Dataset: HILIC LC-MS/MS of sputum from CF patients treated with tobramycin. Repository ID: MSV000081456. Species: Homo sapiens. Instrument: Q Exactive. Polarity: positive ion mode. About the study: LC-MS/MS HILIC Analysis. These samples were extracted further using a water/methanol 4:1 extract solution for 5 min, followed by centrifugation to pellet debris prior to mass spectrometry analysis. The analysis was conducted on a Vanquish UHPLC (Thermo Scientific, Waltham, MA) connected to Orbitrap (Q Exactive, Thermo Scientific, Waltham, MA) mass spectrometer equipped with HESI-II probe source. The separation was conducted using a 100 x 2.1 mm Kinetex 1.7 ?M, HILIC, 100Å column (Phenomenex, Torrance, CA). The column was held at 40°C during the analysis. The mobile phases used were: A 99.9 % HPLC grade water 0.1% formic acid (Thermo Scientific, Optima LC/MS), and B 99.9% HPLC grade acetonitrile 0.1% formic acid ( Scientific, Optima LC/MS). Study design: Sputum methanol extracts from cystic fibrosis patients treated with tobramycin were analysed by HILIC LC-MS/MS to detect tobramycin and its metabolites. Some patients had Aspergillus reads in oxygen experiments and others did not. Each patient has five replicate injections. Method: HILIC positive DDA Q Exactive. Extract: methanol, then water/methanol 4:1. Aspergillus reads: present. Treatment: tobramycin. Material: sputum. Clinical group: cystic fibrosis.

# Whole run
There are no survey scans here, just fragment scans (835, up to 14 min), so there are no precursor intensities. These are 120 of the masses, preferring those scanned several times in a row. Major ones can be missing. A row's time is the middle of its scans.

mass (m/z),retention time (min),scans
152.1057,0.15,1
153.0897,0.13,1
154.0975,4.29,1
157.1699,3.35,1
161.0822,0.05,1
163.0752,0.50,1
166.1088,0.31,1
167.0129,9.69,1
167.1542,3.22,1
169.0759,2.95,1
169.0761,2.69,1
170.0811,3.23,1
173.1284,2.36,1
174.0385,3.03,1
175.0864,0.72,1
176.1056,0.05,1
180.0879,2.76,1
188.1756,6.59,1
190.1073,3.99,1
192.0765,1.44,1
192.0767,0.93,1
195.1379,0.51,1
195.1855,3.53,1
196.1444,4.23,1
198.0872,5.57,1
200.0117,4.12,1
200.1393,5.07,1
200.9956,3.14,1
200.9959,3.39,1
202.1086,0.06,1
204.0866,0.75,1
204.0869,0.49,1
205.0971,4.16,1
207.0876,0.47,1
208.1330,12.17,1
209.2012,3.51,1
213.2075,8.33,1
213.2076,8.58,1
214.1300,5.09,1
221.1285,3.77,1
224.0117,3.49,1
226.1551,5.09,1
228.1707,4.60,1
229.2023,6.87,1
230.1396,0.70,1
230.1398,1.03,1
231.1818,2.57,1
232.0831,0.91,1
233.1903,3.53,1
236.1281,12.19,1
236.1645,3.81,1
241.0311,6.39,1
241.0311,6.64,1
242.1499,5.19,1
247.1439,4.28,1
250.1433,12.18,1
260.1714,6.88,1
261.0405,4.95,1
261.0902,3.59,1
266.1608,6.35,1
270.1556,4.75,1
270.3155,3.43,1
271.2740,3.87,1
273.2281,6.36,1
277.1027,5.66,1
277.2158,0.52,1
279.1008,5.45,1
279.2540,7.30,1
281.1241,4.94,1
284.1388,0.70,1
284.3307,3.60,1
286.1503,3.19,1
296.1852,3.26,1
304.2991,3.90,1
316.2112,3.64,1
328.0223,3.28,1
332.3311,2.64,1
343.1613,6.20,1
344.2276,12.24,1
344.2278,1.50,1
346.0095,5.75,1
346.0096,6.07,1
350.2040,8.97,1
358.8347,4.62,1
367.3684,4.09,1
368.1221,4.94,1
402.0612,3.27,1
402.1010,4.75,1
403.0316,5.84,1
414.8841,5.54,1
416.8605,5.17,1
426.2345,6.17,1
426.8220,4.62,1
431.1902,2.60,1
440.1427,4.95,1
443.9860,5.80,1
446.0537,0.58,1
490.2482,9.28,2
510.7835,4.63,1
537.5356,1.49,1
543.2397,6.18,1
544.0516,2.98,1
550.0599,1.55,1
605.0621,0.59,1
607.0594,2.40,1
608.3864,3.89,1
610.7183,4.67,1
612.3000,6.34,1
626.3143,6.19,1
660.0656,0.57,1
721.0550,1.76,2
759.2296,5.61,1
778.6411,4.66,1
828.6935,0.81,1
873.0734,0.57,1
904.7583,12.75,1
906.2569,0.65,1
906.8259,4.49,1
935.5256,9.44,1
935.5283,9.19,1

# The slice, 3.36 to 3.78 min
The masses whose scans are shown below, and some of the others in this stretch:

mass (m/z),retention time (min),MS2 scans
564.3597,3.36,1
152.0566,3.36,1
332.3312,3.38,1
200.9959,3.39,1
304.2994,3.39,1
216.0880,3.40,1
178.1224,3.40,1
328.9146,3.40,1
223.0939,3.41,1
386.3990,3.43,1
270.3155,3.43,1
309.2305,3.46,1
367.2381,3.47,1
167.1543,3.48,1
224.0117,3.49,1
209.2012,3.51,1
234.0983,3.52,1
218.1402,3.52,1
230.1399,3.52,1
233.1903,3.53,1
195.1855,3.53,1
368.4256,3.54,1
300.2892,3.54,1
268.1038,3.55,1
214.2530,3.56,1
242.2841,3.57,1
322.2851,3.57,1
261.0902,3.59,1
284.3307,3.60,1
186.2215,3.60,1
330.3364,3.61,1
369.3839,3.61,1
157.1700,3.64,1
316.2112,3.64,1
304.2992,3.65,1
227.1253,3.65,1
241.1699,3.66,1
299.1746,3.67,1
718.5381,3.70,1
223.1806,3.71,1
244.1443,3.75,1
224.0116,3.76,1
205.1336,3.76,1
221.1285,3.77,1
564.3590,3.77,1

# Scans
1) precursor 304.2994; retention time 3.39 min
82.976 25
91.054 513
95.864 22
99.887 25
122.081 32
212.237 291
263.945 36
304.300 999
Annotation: [M]+ of C21H38N: Benzododecinium, CCCCCCCCCCCC[N+](C)(C)Cc1ccccc1, or an isomer much like it. (p = 0.91).
Annotated peaks:
  m/z 91.054 C7H7+
  m/z 212.237 C14H30N+
  m/z 304.300 C21H38N+ precursor
Chance of each structure for C21H38N [M]+:
  0.46 Benzododecinium, CCCCCCCCCCCC[N+](C)(C)Cc1ccccc1
  0.54 not listed

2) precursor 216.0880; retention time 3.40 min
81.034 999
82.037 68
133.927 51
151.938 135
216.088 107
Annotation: Likely kinetin, c1coc(CNc2[nH]cnc3ncnc2-3)c1 or a close isomer (C10H9N5O, [M+H]+). (p = 0.80). Class: Imidazopyrimidines.
Annotated peaks:
  m/z 81.034 C5H5O+
  m/z 216.088 C10H10N5O+ precursor
Chance of each structure for C10H9N5O [M+H]+:
  0.38 kinetin, c1coc(CNc2[nH]cnc3ncnc2-3)c1
  0.04 N-(furan-2-ylmethyl)-1H-pyrazolo[5,4-d]pyrimidin-4-amine, c1coc(CN=c2ncnc3[nH][nH]cc2-3)c1
  0.04 3-(furan-2-ylmethyl)-7H-purin-6-imine, N=c1ncn(Cc2ccco2)c2nc[nH]c12
  0.54 not listed

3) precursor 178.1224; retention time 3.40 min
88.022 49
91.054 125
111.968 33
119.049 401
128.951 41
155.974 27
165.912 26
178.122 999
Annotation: Composition C11H16NO+; not identified further. (p = 1.00).
Annotated peaks:
  m/z 91.054 C7H7+
  m/z 119.049 C8H7O+
  m/z 178.122 C11H16NO+ precursor

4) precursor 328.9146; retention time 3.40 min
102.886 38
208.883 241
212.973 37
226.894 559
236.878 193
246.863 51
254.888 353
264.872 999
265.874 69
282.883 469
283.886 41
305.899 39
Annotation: Likely inorganic or metal-containing ion. (p = 0.80)

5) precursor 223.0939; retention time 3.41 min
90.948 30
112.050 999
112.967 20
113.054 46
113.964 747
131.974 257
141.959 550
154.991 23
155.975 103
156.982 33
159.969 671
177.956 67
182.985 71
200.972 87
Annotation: Composition C8H11N6O2+; not identified further. Some main peaks are unassigned, so the spectrum may be mixed.

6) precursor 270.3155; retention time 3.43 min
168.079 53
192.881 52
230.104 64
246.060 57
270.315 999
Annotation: Composition C18H40N+; not identified further.

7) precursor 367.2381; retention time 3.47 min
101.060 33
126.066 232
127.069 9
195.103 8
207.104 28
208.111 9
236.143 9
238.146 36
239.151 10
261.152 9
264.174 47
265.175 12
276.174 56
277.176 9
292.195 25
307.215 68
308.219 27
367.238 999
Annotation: Composition C23H31N2O2+; not identified further.

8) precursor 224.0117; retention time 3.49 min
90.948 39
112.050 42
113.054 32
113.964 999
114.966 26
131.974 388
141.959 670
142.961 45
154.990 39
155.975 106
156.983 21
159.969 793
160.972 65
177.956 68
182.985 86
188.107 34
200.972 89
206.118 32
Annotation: Likely inorganic or metal-containing ion. (p = 0.80)

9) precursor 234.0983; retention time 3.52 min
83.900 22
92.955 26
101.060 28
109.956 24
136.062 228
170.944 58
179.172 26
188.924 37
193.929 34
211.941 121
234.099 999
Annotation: Tentative composition C10H12N5O2+. This scan alone may not settle the call.

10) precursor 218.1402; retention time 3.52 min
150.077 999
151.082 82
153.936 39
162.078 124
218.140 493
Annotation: Likely formula C11H15N5 ([M+H]+, ion C11H16N5+). (p = 0.96).
Annotated peaks:
  m/z 150.077 C6H8N5+
  m/z 162.078 C7H8N5+
  m/z 218.140 C11H16N5+ precursor
Chance of each structure for C11H15N5 [M+H]+:
  0.26 9-methyl-N-(3-methylbut-2-enyl)purin-6-amine, CC(C)=CCNc1ncnc2c1ncn2C
  0.11 N-methyl-N-(3-methylbut-2-enyl)-7H-purin-6-amine, CC(C)=CCN(C)c1ncnc2nc[nH]c12
  0.08 CC(C)=CCNc1ncnc2c1cnn2C
  0.07 7-methyl-N-(3-methylbut-2-enyl)purin-6-amine, CC(C)=CCNc1ncnc2ncn(C)c12
  0.48 not listed

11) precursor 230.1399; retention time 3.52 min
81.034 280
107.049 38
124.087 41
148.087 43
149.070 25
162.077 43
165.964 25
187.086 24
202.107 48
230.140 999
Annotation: Tentative composition C12H16N5+. This scan alone may not settle the call.

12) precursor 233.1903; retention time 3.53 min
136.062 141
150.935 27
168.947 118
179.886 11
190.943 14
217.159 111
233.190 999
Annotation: Tentative composition C16H25O+. This scan alone may not settle the call.

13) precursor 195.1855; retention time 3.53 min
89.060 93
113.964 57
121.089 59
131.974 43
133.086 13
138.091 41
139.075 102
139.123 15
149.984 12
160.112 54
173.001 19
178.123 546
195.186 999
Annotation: No annotation.

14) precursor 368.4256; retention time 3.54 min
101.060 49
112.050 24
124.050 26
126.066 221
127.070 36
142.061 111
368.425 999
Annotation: Tentative composition C25H54N+. This scan alone may not settle the call.

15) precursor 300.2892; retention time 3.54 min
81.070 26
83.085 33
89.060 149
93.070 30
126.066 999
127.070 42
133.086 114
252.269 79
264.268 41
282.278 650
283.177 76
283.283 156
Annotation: Likely formula C18H37NO2 ([M+H]+, ion C18H38NO2+).

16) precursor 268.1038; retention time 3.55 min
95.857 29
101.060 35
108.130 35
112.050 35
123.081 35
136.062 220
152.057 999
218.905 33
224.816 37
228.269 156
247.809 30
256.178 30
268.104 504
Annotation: Likely formula C10H13N5O4 ([M+H]+, ion C10H14N5O4+). (p = 0.80).
Annotated peaks:
  m/z 136.062 C5H6N5+
  m/z 152.057 C5H6N5O+
  m/z 268.104 C10H14N5O4+ precursor
Chance of each structure for C10H13N5O4 [M+H]+:
  0.09 Nc1nc(=O)c2ncn(C3OC(CO)CC3O)c2[nH]1
  0.05 2'-Deoxyguanosine, N=c1nc(O)c2ncn(C3CC(O)C(CO)O3)c2[nH]1
  0.03 8-Oxo-2-deoxyadenosine, Nc1ncnc2c1[nH]c(=O)n2C1CC(O)C(CO)O1
  0.83 not listed

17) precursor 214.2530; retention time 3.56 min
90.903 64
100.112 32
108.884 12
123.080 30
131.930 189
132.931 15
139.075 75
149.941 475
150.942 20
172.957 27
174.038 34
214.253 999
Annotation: Tentative composition C14H32N+.

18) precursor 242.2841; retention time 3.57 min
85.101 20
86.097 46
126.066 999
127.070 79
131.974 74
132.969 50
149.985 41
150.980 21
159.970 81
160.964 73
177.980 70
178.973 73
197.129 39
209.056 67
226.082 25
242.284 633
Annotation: Tentative composition C16H36N+. This scan alone may not settle the call. Some main peaks are unassigned, so the spectrum may be mixed.

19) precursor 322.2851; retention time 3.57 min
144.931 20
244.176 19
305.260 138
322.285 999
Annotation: Likely formula C19H35N3O ([M+H]+, ion C19H36N3O+). (p = 0.85).
Annotated peaks:
  m/z 305.260 C19H33N2O+
  m/z 322.285 C19H36N3O+ precursor
Chance of each structure for C19H35N3O [M+H]+:
  0.06 CC(C)CN1CCC(CNC(=O)C2CC3CCCC(C2)C3N)C1
  0.04 CCCN1CCC(CNC(=O)C2CC3CCCC(C2)C3N)CC1
  0.03 CCN1CCC(CCNC(=O)C2CC3CCCC(C2)C3N)CC1
  0.87 not listed

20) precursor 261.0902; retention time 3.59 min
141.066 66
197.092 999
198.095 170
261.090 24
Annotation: Tentative composition C10H17N2O4S+. (p = 0.59).
Annotated peaks:
  m/z 141.066 C6H9N2O2+
  m/z 197.092 C9H13N2O3+
  m/z 261.090 C10H17N2O4S+ precursor

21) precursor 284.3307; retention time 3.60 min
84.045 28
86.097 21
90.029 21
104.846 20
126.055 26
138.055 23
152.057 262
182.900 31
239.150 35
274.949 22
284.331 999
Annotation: Small ions: 86.097 C5H12N+, 84.045 C4H6NO+.

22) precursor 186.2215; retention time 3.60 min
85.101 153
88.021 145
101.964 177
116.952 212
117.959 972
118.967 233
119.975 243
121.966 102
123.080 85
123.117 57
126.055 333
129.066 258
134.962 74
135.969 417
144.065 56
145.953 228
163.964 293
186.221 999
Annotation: Tentative composition C12H28N+. This scan alone may not settle the call. Some main peaks are unassigned, so the spectrum may be mixed.

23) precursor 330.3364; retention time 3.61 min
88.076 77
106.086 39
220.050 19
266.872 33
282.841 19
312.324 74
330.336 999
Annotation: Composition C20H44NO2+; not identified further.

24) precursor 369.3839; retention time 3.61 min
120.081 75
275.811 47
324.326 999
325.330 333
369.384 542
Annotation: Likely formula C23H48N2O ([M+H]+, ion C23H49N2O+). (p = 0.78).
Annotated peaks:
  m/z 324.326 C21H42NO+
  m/z 369.384 C23H49N2O+ precursor
Chance of each structure for C23H48N2O [M+H]+:
  0.41 Stearamidopropyl dimethylamine, CCCCCCCCCCCCCCCCCC(=O)NCCCN(C)C
  0.15 N-[3-(dimethylamino)propyl]-16-methylheptadecanamide, CC(C)CCCCCCCCCCCCCCC(=O)NCCCN(C)C
  0.05 N-[1-(dimethylamino)propan-2-yl]octadecanamide, CCCCCCCCCCCCCCCCCC(=O)NC(C)CN(C)C
  0.39 not listed

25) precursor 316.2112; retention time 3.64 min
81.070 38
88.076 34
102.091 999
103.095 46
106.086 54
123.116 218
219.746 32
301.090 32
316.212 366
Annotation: Likely formula C16H29NO5 ([M+H]+, ion C16H30NO5+). (p = 0.89). Class: Fatty Acyls.
Annotated peaks:
  m/z 102.091 C5H12NO+
  m/z 106.086 C4H12NO2+
  m/z 123.116 C9H15+
  m/z 316.212 C16H30NO5+ precursor
Chance of each structure for C16H29NO5 [M+H]+:
  0.11 COC(=O)CCC(=O)OCCN1C(C)(C)CC(O)CC1(C)C
  0.03 CC1(C)CC(OC(=O)CCCC(=O)O)CC(C)(C)N1CCO (in silico)
  0.03 COC(=O)CCC(=O)OC1CC(C)(C)N(CCO)C(C)(C)C1 (in silico)
  0.83 not listed

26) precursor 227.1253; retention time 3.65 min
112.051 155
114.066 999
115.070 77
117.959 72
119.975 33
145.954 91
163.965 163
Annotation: Tentative composition C8H15N6O2+. (p = 0.54).
Annotated peaks:
  m/z 112.051 C4H6N3O+
  m/z 114.066 C4H8N3O+

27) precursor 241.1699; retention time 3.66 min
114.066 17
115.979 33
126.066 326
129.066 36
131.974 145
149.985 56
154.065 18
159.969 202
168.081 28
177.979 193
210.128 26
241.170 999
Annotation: Composition C16H21N2+; not identified further. This scan alone may not settle the call.

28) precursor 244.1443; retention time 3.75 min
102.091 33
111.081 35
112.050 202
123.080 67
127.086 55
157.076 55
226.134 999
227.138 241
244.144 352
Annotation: Tentative composition C14H18N3O+. (p = 0.73).
Annotated peaks:
  m/z 112.050 C4H6N3O+
  m/z 123.080 C8H11O+
  m/z 127.086 C6H11N2O+
  m/z 157.076 C10H9N2+
  m/z 226.134 C14H16N3+
  m/z 244.144 C14H18N3O+ precursor

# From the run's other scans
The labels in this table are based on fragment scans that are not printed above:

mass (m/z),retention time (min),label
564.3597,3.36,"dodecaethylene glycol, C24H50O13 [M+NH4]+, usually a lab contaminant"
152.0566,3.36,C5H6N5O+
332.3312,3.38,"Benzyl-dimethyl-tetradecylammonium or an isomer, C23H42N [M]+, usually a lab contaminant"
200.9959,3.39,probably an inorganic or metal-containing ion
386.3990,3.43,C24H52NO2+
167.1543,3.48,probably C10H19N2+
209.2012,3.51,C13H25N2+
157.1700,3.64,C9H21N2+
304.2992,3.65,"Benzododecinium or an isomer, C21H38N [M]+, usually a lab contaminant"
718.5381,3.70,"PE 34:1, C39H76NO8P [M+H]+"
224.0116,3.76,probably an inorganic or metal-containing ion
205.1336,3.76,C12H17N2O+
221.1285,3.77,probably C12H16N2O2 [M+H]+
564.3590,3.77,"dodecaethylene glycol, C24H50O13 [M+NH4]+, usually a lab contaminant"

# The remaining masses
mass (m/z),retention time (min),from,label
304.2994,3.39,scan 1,"Benzododecinium or an isomer, C21H38N [M]+, usually a lab contaminant"
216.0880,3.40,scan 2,"likely kinetin or an isomer, C10H9N5O [M+H]+"
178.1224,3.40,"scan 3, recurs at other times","C11H16NO+ (perhaps background, or a peak's tail)"
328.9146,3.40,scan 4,probably an inorganic or metal-containing ion
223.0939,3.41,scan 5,probably C8H11N6O2+ (the spectrum may be mixed)
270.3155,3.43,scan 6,probably C18H40N+
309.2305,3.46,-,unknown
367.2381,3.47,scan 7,probably C23H31N2O2+
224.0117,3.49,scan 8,probably an inorganic or metal-containing ion
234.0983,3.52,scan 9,tentatively C10H12N5O2+
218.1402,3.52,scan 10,probably C11H15N5 [M+H]+
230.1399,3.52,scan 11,tentatively C12H16N5+
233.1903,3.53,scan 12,tentatively C16H25O+
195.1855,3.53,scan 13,unknown
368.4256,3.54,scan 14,tentatively C25H54N+
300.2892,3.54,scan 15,probably C18H37NO2 [M+H]+
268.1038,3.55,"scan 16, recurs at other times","probably C10H13N5O4 [M+H]+ (perhaps background, or a peak's tail)"
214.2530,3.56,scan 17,tentatively C14H32N+
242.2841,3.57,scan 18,tentatively C16H36N+ (the spectrum may be mixed)
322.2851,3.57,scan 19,probably C19H35N3O [M+H]+
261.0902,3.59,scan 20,tentatively C10H17N2O4S+
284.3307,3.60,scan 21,unknown
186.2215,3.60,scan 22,tentatively C12H28N+ (the spectrum may be mixed)
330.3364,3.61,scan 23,probably C20H44NO2+
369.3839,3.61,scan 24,probably C23H48N2O [M+H]+
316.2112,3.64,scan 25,probably C16H29NO5 [M+H]+
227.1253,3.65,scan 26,tentatively C8H15N6O2+
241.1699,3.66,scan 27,probably C16H21N2+
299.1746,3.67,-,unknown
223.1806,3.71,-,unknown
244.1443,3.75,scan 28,tentatively C14H18N3O+